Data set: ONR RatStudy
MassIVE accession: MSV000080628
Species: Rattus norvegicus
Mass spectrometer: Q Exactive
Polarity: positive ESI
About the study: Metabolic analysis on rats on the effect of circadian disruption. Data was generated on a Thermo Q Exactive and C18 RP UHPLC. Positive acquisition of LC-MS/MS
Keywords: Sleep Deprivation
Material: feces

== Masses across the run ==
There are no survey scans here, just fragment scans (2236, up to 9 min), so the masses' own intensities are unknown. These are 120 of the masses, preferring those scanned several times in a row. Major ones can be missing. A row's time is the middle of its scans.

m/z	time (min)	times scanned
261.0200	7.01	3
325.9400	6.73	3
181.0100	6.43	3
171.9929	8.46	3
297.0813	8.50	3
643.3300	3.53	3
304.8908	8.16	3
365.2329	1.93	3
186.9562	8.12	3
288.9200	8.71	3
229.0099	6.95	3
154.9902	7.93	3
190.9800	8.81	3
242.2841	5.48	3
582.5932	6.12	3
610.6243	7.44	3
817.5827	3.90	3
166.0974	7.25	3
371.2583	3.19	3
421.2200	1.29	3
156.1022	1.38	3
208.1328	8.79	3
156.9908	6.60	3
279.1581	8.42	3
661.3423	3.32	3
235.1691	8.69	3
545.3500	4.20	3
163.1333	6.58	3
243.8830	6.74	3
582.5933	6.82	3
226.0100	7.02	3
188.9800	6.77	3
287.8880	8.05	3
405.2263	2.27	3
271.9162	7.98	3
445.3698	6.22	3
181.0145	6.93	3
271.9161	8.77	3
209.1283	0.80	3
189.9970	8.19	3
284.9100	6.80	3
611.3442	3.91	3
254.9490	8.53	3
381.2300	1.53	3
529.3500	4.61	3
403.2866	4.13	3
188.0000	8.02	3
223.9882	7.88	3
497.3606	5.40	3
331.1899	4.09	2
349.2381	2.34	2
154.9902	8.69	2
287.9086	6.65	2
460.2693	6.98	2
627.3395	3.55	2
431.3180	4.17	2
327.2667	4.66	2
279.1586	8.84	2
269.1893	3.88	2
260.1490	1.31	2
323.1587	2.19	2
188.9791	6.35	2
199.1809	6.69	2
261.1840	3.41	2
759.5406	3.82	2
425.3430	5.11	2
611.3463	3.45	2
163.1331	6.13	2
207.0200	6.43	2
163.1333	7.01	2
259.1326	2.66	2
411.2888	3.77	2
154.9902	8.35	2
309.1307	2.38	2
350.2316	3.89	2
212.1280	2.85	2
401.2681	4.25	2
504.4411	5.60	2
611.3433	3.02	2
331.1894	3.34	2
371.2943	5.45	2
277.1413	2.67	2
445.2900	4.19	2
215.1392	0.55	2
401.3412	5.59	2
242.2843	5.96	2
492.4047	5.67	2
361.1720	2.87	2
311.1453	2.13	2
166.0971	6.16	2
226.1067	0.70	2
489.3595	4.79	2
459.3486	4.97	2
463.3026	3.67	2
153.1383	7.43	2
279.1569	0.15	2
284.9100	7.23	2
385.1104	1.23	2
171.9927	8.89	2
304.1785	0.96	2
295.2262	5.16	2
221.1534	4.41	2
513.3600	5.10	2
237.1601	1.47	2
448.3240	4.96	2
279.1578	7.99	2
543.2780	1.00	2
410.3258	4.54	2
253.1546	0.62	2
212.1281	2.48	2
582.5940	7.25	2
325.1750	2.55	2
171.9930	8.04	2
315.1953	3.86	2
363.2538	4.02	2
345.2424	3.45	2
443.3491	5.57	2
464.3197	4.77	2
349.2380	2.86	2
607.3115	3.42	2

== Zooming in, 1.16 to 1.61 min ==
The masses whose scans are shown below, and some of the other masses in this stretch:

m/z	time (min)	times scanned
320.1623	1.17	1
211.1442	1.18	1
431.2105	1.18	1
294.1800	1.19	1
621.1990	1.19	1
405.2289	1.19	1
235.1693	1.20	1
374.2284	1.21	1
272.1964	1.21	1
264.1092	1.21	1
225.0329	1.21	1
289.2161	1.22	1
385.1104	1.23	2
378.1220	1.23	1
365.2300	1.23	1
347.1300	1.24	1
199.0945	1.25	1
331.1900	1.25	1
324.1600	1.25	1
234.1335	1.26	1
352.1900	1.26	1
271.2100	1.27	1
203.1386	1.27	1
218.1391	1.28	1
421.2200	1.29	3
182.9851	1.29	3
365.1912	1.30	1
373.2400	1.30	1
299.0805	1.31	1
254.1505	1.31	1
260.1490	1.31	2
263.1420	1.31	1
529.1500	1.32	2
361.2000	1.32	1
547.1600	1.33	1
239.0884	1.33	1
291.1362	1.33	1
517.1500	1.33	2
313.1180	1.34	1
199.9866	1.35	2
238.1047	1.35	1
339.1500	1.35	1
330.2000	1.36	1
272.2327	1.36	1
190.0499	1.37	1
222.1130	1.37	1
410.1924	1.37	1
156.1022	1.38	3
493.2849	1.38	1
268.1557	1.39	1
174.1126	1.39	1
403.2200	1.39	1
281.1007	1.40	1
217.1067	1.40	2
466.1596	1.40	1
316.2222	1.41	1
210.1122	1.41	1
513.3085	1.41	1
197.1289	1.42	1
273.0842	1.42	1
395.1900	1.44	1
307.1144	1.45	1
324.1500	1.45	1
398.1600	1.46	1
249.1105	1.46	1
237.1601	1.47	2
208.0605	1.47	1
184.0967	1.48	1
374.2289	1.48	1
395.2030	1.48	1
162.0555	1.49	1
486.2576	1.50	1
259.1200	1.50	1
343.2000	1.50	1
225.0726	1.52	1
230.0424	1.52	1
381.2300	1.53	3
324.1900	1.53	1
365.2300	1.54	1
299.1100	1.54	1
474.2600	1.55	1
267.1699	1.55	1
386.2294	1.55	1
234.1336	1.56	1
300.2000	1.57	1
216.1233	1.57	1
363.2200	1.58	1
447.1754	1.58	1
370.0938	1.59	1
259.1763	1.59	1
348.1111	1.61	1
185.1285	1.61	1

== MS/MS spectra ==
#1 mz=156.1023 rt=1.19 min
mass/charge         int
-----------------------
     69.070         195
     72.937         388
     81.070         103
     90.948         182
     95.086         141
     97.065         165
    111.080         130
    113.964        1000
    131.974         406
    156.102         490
Composition C8H14NO2+; not identified further. Much of the strong signal is not assigned to this ion.

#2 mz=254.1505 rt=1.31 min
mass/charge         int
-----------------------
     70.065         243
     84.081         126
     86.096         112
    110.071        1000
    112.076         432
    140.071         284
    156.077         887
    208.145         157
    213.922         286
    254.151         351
C12H19N3O3, [M+H]+: O=C(O)C(Cc1c[nH]cn1)NC(=O)CCCCC or an isomer (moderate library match).
Peak assignments: 70.065: C4H8N+ (loss of C8H12N2O3); 84.081: C5H10N+ (loss of C7H10N2O3); 86.096: C5H12N+ (loss of C7H8N2O3); 110.071: C5H8N3+ (loss of C7H12O3); 112.076: C6H10NO+ (loss of C6H10N2O2); 140.071: C7H10NO2+ (loss of C5H10N2O); 156.077: C6H10N3O2+ (loss of C6H10O); 208.145: C11H18N3O+ (loss of CH2O2); 254.151: C12H20N3O3+ precursor

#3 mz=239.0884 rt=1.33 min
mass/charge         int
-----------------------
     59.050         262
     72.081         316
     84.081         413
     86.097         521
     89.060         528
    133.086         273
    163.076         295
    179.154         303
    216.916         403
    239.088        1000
By mass alone: 89.060 C4H9O2+, 59.050 C3H7O+. Often a marker: 89.060 (polyethylene glycol unit); isomers are possible. Formula candidates: C7H15N2O7+, score 0.20.

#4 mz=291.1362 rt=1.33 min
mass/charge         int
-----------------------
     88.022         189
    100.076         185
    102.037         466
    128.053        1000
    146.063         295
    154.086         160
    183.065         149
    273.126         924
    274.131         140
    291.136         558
Losses from the precursor: H2O to 273.126. Formula candidates: C12H23N2O4S+, score 0.40.

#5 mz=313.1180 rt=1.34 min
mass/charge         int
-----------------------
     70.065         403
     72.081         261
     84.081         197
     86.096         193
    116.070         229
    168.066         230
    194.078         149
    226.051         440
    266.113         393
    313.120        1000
By mass alone: 116.070 C5H10NO2+, 86.096 C5H12N+, 84.081 C5H10N+, 72.081 C4H10N+, 70.065 C4H8N+. Often a marker: 86.096 (leucine or isoleucine immonium), 84.081 (lysine or pipecolate immonium), 70.065 (proline immonium); isomers are possible.

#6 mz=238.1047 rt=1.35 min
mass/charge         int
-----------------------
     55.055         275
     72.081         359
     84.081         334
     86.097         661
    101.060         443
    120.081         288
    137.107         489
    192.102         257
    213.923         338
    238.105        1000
Best ion formula, uncertain: C10H17NNaO4+. This scan alone may not settle the call.
Peak assignments: 55.055: C4H7+ (loss of C6H10NNaO4); 72.081: C4H10N+ (loss of C6H7NaO4); 84.081: C5H10N+ (loss of C5H7NaO4); 86.097: C5H12N+ (loss of C5H5NaO4); 101.060: C5H9O2+ (loss of C5H8NNaO2); 120.081: C8H10N+; 238.105: C10H17NNaO4+ precursor

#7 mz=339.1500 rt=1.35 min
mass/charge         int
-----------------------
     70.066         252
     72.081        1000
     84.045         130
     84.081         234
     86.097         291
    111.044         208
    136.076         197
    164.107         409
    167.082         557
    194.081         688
By mass alone: 86.097 C5H12N+, 84.081 C5H10N+, 84.045 C4H6NO+, 72.081 C4H10N+, 70.066 C4H8N+. Often a marker: 86.097 (leucine or isoleucine immonium), 84.081 (lysine or pipecolate immonium), 70.066 (proline immonium); isomers are possible.

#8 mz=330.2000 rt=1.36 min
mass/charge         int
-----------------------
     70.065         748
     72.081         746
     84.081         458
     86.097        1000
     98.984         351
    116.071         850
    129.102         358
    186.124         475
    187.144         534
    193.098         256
C15H28N3O5+; most likely C15H27N3O5 as [M+H]+. No structure assigned. Class: Carboxylic acids and derivatives.
Chance of each structure for C15H27N3O5 [M+H]+: Thr-Ile-Pro, CCC(C)C(NC(=O)C(N)C(C)O)C(=O)N1CCCC1C(=O)O (0.10); Thr-Leu-Pro, CC(C)CC(NC(=O)C(N)C(C)O)C(=O)N1CCCC1C(=O)O (0.07); not listed (0.83)
Peak assignments: 70.065: C4H8N+; 72.081: C4H10N+; 84.081: C5H10N+; 86.097: C5H12N+; 116.071: C5H10NO2+; 129.102: C6H13N2O+; 186.124: C8H16N3O2+ (loss of C7H12O3); 187.144: C9H19N2O2+ (loss of C6H9NO3)

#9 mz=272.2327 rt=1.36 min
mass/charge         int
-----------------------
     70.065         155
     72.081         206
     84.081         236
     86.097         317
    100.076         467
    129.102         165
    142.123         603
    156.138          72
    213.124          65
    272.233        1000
C14H30N3O2+; most likely C14H29N3O2 as [M+H]+. No structure assigned.
Peak assignments: 70.065: C4H8N+; 72.081: C4H10N+; 84.081: C5H10N+ (loss of C9H20N2O2); 86.097: C5H12N+ (loss of C9H18N2O2); 100.076: C5H10NO+ (loss of C9H20N2O); 129.102: C6H13N2O+ (loss of C8H17NO); 142.123: C8H16NO+ (loss of C6H14N2O); 156.138: C9H18NO+ (loss of C5H12N2O); 272.233: C14H30N3O2+ precursor

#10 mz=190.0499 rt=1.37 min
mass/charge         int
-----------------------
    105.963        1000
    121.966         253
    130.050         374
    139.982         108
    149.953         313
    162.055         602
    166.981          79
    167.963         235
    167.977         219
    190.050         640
Composition C10H8NO3+; not identified further. This scan alone may not settle the call. Much of the strong signal is not assigned to this ion.

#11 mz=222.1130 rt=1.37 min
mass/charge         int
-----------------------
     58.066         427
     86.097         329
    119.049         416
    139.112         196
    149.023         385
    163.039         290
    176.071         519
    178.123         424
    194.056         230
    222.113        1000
C12H16NO3+; most likely C12H15NO3 as [M+H]+. No structure assigned.
Peak assignments: 58.066: C3H8N+ (loss of C9H8O3); 86.097: C5H12N+ (loss of C7H4O3); 119.049: C8H7O+ (loss of C4H9NO2); 139.112: C9H15O+ (loss of C3HNO2); 149.023: C8H5O3+ (loss of C4H11N); 163.039: C9H7O3+ (loss of C3H9N); 176.071: C10H10NO2+ (loss of C2H6O); 178.123: C11H16NO+ (loss of CO2); 222.113: C12H16NO3+ precursor

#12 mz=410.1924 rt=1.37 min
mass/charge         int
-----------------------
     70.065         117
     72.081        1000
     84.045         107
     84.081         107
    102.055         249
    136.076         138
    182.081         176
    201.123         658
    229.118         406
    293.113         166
C19H28N3O7+; most likely C19H27N3O7 as [M+H]+. No structure assigned.
Chance of each structure for C19H27N3O7 [M+H]+: Val-Glu-Tyr, CC(C)C(N)C(=O)NC(CCC(=O)O)C(=O)NC(Cc1ccc(O)cc1)C(=O)O (0.15); Glu-Val-Tyr, CC(C)C(NC(=O)C(N)CCC(=O)O)C(=O)NC(Cc1ccc(O)cc1)C(=O)O (0.09); not listed (0.76)
Peak assignments: 70.065: C4H8N+; 72.081: C4H10N+; 84.045: C4H6NO+; 84.081: C5H10N+; 102.055: C4H8NO2+; 136.076: C8H10NO+; 182.081: C9H12NO3+; 201.123: C9H17N2O3+; 229.118: C10H17N2O4+ (loss of C9H11NO3); 293.113: C14H17N2O5+ (loss of C5H11NO2)

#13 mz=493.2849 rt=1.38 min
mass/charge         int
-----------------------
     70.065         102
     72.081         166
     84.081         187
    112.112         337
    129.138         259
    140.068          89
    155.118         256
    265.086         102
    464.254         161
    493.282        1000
Tentatively O=C1CC2NCCCNCCCCN(CCCN1)C(=O)C1c3c(cccc32)OC1c1ccc(O)cc1 or a related isomer (C28H36N4O4, [M+H]+).
Peak assignments: 70.065: C4H8N+; 72.081: C4H10N+; 84.081: C5H10N+; 112.112: C7H14N+; 129.138: C7H17N2+; 140.068: C5H8N4O+•; 155.118: C8H15N2O+; 265.086: C17H13O3+; 464.254: C27H34N3O4+ (loss of CH3N); 493.282: C28H37N4O4+ precursor

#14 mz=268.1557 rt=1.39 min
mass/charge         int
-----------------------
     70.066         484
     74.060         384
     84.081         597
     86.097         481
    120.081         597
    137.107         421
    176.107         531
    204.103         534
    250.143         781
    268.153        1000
Best ion formula, uncertain: C14H22NO4+. This scan alone may not settle the call.
Peak assignments: 70.066: C4H8N+ (loss of C10H14O4); 74.060: C3H8NO+ (loss of C11H14O3); 84.081: C5H10N+ (loss of C9H12O4); 86.097: C5H12N+ (loss of C9H10O4); 120.081: C8H10N+ (loss of C6H12O4); 176.107: C11H14NO+ (loss of C3H8O3); 204.103: C12H14NO2+; 250.143: C14H20NO3+ (loss of H2O); 268.153: C14H22NO4+ precursor

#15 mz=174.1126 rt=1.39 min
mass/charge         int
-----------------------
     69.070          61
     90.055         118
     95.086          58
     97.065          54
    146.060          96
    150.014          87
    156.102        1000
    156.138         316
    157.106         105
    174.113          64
C8H16NO3+; most likely C8H15NO3 as [M+H]+. No structure assigned.
Peak assignments: 69.070: C5H9+ (loss of C3H7NO3); 90.055: C3H8NO2+ (loss of C5H8O); 95.086: C7H11+ (loss of CH5NO3); 97.065: C6H9O+ (loss of C2H7NO2); 156.102: C8H14NO2+ (loss of H2O); 174.113: C8H16NO3+ precursor

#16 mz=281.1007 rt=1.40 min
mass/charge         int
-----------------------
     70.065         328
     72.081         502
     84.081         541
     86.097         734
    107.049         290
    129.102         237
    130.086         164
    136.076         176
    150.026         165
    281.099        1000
Best ion formula, uncertain: C10H13N6O4+. This spectrum alone may not be enough to confirm it.
Chance of each structure for C10H12N6O4 [M+H]+: 3-hydroxy-2-(7H-purin-6-ylcarbamoylamino)butanoic acid, CC(O)C(NC(=O)Nc1ncnc2nc[nH]c12)C(=O)O (0.46); not listed (0.54)
Peak assignments: 70.065: C4H8N+; 72.081: C4H10N+; 84.081: C5H10N+ (loss of C5H3N5O4); 281.099: C10H13N6O4+ precursor

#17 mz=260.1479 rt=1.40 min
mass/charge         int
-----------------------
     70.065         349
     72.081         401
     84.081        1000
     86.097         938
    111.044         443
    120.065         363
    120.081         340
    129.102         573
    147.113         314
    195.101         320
Best ion formula, uncertain: C12H22NO5+. This scan alone may not settle the call.
Peak assignments: 70.065: C4H8N+ (loss of C8H14O5); 72.081: C4H10N+ (loss of C8H12O5); 84.081: C5H10N+ (loss of C7H12O5); 86.097: C5H12N+ (loss of C7H10O5); 111.044: C6H7O2+ (loss of C6H15NO3); 120.065: C4H10NO3+ (loss of C8H12O2); 120.081: C8H10N+; 195.101: C11H15O3+

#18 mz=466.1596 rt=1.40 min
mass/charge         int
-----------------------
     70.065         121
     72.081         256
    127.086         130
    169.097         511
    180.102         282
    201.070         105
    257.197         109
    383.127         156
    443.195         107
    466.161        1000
By mass alone: 72.081 C4H10N+, 70.065 C4H8N+. Often a marker: 70.065 (proline immonium); isomers are possible. Formula candidates: C24H24N3O7+, score 0.33.

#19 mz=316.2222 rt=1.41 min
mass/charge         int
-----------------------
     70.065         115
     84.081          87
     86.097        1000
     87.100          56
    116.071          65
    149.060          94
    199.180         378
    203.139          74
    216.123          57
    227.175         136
C15H30N3O4+; most likely C15H29N3O4 as [M+H]+. No structure assigned. This scan alone may not settle the call.
Peak assignments: 70.065: C4H8N+; 84.081: C5H10N+; 86.097: C5H12N+; 116.071: C5H10NO2+; 149.060: C9H9O2+; 199.180: C11H23N2O+ (loss of C4H7NO3); 203.139: C9H19N2O3+ (loss of C6H11NO); 216.123: C10H18NO4+ (loss of C5H12N2); 227.175: C12H23N2O2+ (loss of C3H7NO2)

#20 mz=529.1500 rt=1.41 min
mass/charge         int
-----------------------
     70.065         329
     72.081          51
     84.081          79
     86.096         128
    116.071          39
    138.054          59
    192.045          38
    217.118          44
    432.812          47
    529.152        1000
Best ion formula, uncertain: C24H29N6O2S3+. This scan alone may not settle the call.
Chance of each structure for C24H28N6O2S3 [M+H]+: CN1CCN(c2ccc(S(=O)(=O)c3ccc(N4CCN(C)CC4)c(N=C=S)c3)cc2N=C=S)CC1 (0.29); not listed (0.71)
Peak assignments: 70.065: C4H8N+; 72.081: C4H10N+; 84.081: C5H10N+; 86.096: C5H12N+; 116.071: C5H10NO2+; 138.054: C7H8NO2+; 529.152: C24H29N6O2S3+ precursor

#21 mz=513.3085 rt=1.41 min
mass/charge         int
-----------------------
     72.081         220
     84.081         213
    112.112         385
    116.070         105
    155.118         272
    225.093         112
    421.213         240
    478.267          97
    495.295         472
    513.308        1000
By mass alone: 116.070 C5H10NO2+, 112.112 C7H14N+, 84.081 C5H10N+, 72.081 C4H10N+. Often a marker: 84.081 (lysine or pipecolate immonium); isomers are possible. Formula candidates: C28H41N4O5+, score 0.12.

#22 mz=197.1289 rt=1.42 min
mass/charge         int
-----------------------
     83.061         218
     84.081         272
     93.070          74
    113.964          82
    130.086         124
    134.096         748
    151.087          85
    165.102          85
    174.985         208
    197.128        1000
Tentatively alpha-Amino-1H-pyrrole-1-hexanoic acid, NC(CCCCn1cccc1)C(=O)O (C10H16N2O2, [M+H]+). Class: Carboxylic acids and derivatives.
Chance of each structure for C10H16N2O2 [M+H]+: alpha-Amino-1H-pyrrole-1-hexanoic acid, NC(CCCCn1cccc1)C(=O)O (0.54); Amyclenomycin, NC1C=CC(CCC(N)C(=O)O)C=C1 (0.06); not listed (0.40)
Peak assignments: 83.061: C4H7N2+ (loss of C6H10O2); 84.081: C5H10N+ (loss of C5H7NO2); 93.070: C7H9+ (loss of C3H8N2O2); 130.086: C6H12NO2+ (loss of C4H5N); 134.096: C9H12N+ (loss of CH5NO2); 151.087: C8H11N2O+ (loss of C2H6O); 165.102: C9H13N2O+ (loss of CH4O); 197.128: C10H17N2O2+ precursor

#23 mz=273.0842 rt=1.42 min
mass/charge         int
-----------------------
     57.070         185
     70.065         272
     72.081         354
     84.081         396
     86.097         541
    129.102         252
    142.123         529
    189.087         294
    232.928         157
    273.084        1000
By mass alone: 86.097 C5H12N+, 84.081 C5H10N+, 72.081 C4H10N+, 70.065 C4H8N+, 57.070 C4H9+. Often a marker: 86.097 (leucine or isoleucine immonium), 84.081 (lysine or pipecolate immonium), 70.065 (proline immonium); isomers are possible.

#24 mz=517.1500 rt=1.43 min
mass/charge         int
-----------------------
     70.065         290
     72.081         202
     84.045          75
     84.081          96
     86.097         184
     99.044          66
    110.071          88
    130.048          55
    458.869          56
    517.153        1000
By mass alone: 99.044 C5H7O2+, 86.097 C5H12N+, 84.081 C5H10N+, 84.045 C4H6NO+, 72.081 C4H10N+, 70.065 C4H8N+. Often a marker: 86.097 (leucine or isoleucine immonium), 84.081 (lysine or pipecolate immonium), 84.045 (glutamate or glutamine fragment); isomers are possible.

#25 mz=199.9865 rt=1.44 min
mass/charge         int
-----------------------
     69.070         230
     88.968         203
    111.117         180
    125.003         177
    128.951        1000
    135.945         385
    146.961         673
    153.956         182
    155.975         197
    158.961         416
Reads as inorganic or metal-containing ion.

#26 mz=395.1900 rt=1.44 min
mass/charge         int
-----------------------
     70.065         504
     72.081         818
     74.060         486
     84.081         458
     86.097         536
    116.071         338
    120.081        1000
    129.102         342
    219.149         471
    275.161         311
Best ion formula, uncertain: C18H27N4O6+. This scan alone may not settle the call.
Chance of each structure for C18H26N4O6 [M+H]+: Val-Asn-Tyr, CC(C)C(N)C(=O)NC(CC(N)=O)C(=O)NC(Cc1ccc(O)cc1)C(=O)O (0.17); not listed (0.83)
Peak assignments: 70.065: C4H8N+; 72.081: C4H10N+; 74.060: C3H8NO+; 84.081: C5H10N+; 86.097: C5H12N+; 116.071: C5H10NO2+; 120.081: C8H10N+; 129.102: C6H13N2O+; 219.149: C13H19N2O+ (loss of C5H8N2O5); 275.161: C12H23N2O5+ (loss of C6H4N2O)

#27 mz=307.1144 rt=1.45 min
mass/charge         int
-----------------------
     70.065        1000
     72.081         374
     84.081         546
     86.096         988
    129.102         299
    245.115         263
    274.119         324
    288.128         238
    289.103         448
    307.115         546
Formula candidates: C12H15N6O4+, score 0.58; C12H23N2O3S2+, score 0.23. If right, neutral C12H14N6O4, [M+H]+. Assuming C12H15N6O4+: assigned ions: 289.103 C12H13N6O3+, 245.115 C11H13N6O+, 84.081 C5H10N+, 72.081 C4H10N+, 70.065 C4H8N+.

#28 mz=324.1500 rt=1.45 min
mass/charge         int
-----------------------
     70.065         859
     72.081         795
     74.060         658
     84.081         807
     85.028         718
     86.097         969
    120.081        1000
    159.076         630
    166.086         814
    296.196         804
By mass alone: 159.076 C6H11N2O3+, 120.081 C8H10N+, 86.097 C5H12N+, 85.028 C4H5O2+, 84.081 C5H10N+, 74.060 C3H8NO+, 72.081 C4H10N+, 70.065 C4H8N+. Often a marker: 120.081 (phenylalanine immonium), 86.097 (leucine or isoleucine immonium), 84.081 (lysine or pipecolate immonium); isomers are possible.

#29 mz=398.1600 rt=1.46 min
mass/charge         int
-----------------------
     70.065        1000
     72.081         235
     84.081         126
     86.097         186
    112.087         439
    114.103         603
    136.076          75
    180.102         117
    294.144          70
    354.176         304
By mass alone: 86.097 C5H12N+, 84.081 C5H10N+, 72.081 C4H10N+, 70.065 C4H8N+. Often a marker: 86.097 (leucine or isoleucine immonium), 70.065 (proline immonium); isomers are possible.

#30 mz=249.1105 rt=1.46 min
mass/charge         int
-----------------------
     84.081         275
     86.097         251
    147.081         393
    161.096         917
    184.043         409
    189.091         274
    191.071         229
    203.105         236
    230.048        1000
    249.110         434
Losses from the precursor: CH2O2 to 203.105, C2H4O2 to 189.091. By mass alone: 86.097 C5H12N+, 84.081 C5H10N+. Often a marker: 86.097 (leucine or isoleucine immonium), 84.081 (lysine or pipecolate immonium); isomers are possible.

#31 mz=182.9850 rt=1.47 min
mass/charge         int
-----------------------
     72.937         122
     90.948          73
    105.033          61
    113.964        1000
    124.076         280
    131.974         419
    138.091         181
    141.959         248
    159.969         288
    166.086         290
Reads as inorganic or metal-containing ion.

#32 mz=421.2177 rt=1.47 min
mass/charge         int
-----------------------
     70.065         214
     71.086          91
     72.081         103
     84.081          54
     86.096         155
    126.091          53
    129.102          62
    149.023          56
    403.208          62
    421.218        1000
Losses from the precursor: H2O to 403.208. Formula candidates: C18H33N2O9+, score 0.79. If right, neutral C18H32N2O9, [M+H]+. Assuming C18H33N2O9+: fragments: 403.208 C18H31N2O8+, 149.023 C8H5O3+, 129.102 C6H13N2O+, 126.091 C7H12NO+, 86.096 C5H12N+, 84.081 C5H10N+, 72.081 C4H10N+, 71.086 C5H11+, 70.065 C4H8N+.

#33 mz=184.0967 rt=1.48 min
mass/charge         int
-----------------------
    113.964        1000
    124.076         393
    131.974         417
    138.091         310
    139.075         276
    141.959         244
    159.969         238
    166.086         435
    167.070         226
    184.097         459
C9H14NO3+; most likely C9H13NO3 as [M+H]+. No structure assigned.

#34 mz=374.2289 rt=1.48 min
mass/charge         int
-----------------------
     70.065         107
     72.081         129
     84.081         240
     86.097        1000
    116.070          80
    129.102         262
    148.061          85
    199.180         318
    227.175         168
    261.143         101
Tentatively Ile-Ile-Glu, CCC(C)C(N)C(=O)NC(C(=O)NC(CCC(=O)O)C(=O)O)C(C)CC or a related isomer (C17H31N3O6, [M+H]+).
Chance of each structure for C17H31N3O6 [M+H]+: Ile-Ile-Glu, CCC(C)C(N)C(=O)NC(C(=O)NC(CCC(=O)O)C(=O)O)C(C)CC (0.16); Leu-Leu-Glu, CC(C)CC(N)C(=O)NC(CC(C)C)C(=O)NC(CCC(=O)O)C(=O)O (0.10); Ile-Leu-Glu, CCC(C)C(N)C(=O)NC(CC(C)C)C(=O)NC(CCC(=O)O)C(=O)O (0.07); Leu-Ile-Glu, CCC(C)C(NC(=O)C(N)CC(C)C)C(=O)NC(CCC(=O)O)C(=O)O (0.05); not listed (0.62)
Peak assignments: 70.065: C4H8N+; 72.081: C4H10N+; 84.081: C5H10N+; 86.097: C5H12N+; 116.070: C5H10NO2+; 129.102: C6H13N2O+; 148.061: C5H10NO4+; 199.180: C11H23N2O+ (loss of C6H9NO5); 227.175: C12H23N2O2+ (loss of C5H9NO4); 261.143: C11H21N2O5+ (loss of C6H11NO)

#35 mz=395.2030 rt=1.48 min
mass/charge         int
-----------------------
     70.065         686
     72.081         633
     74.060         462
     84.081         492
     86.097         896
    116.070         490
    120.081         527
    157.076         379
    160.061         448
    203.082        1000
Best ion formula, uncertain: C16H31N2O9+. Class: Carboxylic acids and derivatives.
Chance of each structure for C16H30N2O9 [M+H]+: COC(=O)C(NC(=O)C(N)C(C)OC1OC(CO)C(O)C(O)C1O)C(C)C (0.09); CC(C)CC(NC(=O)C(N)C(C)OC1OC(CO)C(O)C(O)C1O)C(=O)O (in silico) (0.05); not listed (0.86)
Peak assignments: 70.065: C4H8N+; 72.081: C4H10N+; 74.060: C3H8NO+; 84.081: C5H10N+; 86.097: C5H12N+; 116.070: C5H10NO2+; 120.081: C8H10N+; 157.076: C10H9N2+; 160.061: C6H10NO4+; 203.082: C11H11N2O2+

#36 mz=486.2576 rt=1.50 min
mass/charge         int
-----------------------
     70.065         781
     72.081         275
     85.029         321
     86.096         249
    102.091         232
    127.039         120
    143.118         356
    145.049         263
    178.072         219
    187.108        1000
C21H36N5O8+; most likely C21H35N5O8 as [M+H]+. No structure assigned. This scan alone may not settle the call.
Peak assignments: 70.065: C4H8N+; 72.081: C4H10N+; 85.029: C4H5O2+; 86.096: C5H12N+; 102.091: C5H12NO+; 127.039: C6H7O3+; 143.118: C7H15N2O+; 145.049: C6H9O4+; 178.072: C7H8N5O+; 187.108: C8H15N2O3+

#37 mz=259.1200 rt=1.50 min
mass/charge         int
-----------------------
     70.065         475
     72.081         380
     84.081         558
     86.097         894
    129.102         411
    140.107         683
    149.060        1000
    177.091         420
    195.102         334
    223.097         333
By mass alone: 86.097 C5H12N+, 84.081 C5H10N+, 72.081 C4H10N+, 70.065 C4H8N+. Often a marker: 86.097 (leucine or isoleucine immonium), 84.081 (lysine or pipecolate immonium), 70.065 (proline immonium); isomers are possible. Formula candidates: C11H20N2O3P+, score 0.12.

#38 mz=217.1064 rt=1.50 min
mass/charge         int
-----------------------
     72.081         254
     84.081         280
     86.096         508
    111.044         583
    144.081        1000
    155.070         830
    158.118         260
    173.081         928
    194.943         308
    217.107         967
Best ion formula, uncertain: C9H14N4NaO+. This scan alone may not settle the call.

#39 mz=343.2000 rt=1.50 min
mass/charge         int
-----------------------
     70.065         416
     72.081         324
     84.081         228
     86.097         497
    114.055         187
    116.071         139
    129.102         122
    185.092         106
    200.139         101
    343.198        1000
By mass alone: 116.071 C5H10NO2+, 114.055 C5H8NO2+, 86.097 C5H12N+, 84.081 C5H10N+, 72.081 C4H10N+, 70.065 C4H8N+. Often a marker: 86.097 (leucine or isoleucine immonium), 84.081 (lysine or pipecolate immonium), 70.065 (proline immonium); isomers are possible.

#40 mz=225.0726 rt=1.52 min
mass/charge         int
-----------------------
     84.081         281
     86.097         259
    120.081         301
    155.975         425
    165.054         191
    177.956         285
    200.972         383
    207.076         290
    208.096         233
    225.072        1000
Unassigned.

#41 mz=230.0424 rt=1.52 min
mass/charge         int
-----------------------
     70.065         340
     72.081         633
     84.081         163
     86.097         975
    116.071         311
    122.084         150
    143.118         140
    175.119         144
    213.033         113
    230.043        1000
Composition C10H9NNaO4+; not identified further. Another ion of the same compound would help confirm this. Much of the strong signal is not assigned to this ion.

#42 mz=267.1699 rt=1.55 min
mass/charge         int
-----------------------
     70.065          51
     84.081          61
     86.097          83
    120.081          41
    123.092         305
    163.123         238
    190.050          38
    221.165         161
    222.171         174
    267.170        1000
Best ion formula, uncertain: C14H23N2O3+.
Peak assignments: 70.065: C4H8N+ (loss of C10H15NO3); 84.081: C5H10N+ (loss of C9H13NO3); 86.097: C5H12N+ (loss of C9H11NO3); 120.081: C8H10N+ (loss of C6H13NO3); 123.092: C7H11N2+ (loss of C7H12O3); 163.123: C10H15N2+ (loss of C4H8O3); 221.165: C13H21N2O+ (loss of CH2O2); 222.171: C13H22N2O+•; 267.170: C14H23N2O3+ precursor

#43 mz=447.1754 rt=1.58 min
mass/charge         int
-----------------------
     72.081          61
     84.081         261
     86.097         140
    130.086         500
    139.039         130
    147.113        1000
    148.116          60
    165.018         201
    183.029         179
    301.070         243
C22H27N2O8+; most likely C22H26N2O8 as [M+H]+. No structure assigned.
Peak assignments: 72.081: C4H10N+; 84.081: C5H10N+; 86.097: C5H12N+; 130.086: C6H12NO2+; 139.039: C7H7O3+; 147.113: C6H15N2O2+; 165.018: C8H5O4+; 183.029: C8H7O5+; 301.070: C16H13O6+ (loss of C6H14N2O2)

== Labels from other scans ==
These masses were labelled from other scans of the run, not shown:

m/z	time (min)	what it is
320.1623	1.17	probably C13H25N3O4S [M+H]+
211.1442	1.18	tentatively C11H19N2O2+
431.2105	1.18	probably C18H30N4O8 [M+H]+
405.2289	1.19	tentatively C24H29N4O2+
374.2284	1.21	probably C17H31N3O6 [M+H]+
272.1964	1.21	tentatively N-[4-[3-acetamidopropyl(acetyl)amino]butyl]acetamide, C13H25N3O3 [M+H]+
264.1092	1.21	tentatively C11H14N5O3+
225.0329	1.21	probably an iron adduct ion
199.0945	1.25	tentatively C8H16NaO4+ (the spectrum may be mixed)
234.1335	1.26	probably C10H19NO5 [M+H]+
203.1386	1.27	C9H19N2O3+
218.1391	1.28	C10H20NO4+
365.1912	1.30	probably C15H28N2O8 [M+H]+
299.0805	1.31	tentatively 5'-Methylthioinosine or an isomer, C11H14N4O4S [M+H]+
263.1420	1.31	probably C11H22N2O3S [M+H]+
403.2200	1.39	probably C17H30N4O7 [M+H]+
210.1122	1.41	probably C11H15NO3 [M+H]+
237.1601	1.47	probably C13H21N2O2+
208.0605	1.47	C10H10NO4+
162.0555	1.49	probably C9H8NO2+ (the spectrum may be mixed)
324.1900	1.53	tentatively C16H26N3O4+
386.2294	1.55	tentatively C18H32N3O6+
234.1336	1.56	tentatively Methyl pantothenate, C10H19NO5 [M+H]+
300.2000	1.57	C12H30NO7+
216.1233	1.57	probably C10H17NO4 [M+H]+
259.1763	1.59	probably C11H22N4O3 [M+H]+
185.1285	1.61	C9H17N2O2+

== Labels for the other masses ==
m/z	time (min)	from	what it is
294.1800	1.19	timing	probably [M+Na]+ of the molecule that gives 272.1964 (C13H25N3O3)
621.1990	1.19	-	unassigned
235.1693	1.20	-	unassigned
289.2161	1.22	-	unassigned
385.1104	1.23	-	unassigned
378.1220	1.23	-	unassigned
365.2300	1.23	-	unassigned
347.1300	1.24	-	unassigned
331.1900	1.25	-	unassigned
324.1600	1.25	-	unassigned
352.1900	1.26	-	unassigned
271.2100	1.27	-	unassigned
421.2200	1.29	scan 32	unassigned
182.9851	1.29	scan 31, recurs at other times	probably an inorganic or metal-containing ion (perhaps background, or a peak's tail)
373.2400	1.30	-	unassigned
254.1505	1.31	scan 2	tentatively CCCCCC(=O)NC(Cc1c[nH]cn1)C(=O)O or an isomer, C12H19N3O3 [M+H]+
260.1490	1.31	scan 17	tentatively C12H22NO5+
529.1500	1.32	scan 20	tentatively C24H29N6O2S3+
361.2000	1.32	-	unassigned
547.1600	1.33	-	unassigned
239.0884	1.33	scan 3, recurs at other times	unassigned (perhaps background, or a peak's tail)
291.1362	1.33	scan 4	unassigned
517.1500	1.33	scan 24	unassigned
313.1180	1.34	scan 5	unassigned
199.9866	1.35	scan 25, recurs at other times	probably an inorganic or metal-containing ion (perhaps background, or a peak's tail)
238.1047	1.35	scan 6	tentatively C10H17NNaO4+
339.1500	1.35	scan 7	unassigned
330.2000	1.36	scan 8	probably C15H27N3O5 [M+H]+
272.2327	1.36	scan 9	probably C14H29N3O2 [M+H]+
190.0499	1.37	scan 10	probably C10H8NO3+ (the spectrum may be mixed)
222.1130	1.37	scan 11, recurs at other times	probably C12H15NO3 [M+H]+ (perhaps background, or a peak's tail)
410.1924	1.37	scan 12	probably C19H27N3O7 [M+H]+
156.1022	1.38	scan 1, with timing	probably [M+H-H2O]+ of the molecule that gives 174.1126 (C8H15NO3)
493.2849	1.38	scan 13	tentatively O=C1CC2NCCCNCCCCN(CCCN1)C(=O)C1c3c(cccc32)OC1c1ccc(O)cc1 or an isomer, C28H36N4O4 [M+H]+
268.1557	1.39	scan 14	tentatively C14H22NO4+
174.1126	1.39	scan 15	probably C8H15NO3 [M+H]+
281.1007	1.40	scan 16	tentatively C10H13N6O4+
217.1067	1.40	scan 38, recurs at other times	tentatively C9H14N4NaO+ (perhaps background, or a peak's tail)
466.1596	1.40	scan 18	unassigned
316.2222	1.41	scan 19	probably C15H29N3O4 [M+H]+
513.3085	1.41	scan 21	unassigned
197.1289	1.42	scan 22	tentatively alpha-Amino-1H-pyrrole-1-hexanoic acid, C10H16N2O2 [M+H]+
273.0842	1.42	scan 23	unassigned
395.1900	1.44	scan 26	tentatively C18H27N4O6+
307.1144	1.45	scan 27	unassigned
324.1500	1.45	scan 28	unassigned
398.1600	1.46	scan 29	unassigned
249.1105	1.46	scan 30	unassigned
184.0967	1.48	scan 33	probably C9H13NO3 [M+H]+
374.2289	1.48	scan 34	tentatively Ile-Ile-Glu or an isomer, C17H31N3O6 [M+H]+
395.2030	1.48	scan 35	tentatively C16H31N2O9+
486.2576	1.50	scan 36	probably C21H35N5O8 [M+H]+
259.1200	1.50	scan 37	unassigned
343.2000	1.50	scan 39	unassigned
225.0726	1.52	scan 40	unassigned
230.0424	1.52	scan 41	probably C10H9NNaO4+ (the spectrum may be mixed)
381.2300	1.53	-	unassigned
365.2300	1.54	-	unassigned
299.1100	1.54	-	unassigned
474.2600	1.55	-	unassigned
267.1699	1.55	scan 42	tentatively C14H23N2O3+
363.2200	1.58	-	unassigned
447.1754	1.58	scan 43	probably C22H26N2O8 [M+H]+
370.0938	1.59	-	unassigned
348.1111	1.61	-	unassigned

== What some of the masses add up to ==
- At 1.21 min, 2 masses probably come from one molecule, tentatively N-[4-[3-acetamidopropyl(acetyl)amino]butyl]acetamide (C13H25N3O3): 272.1964 [M+H]+ and 294.1800 [M+Na]+.
- At 1.39 min, 2 masses probably come from one molecule, C8H15NO3: 174.1126 [M+H]+ and 156.1022 [M+H-H2O]+.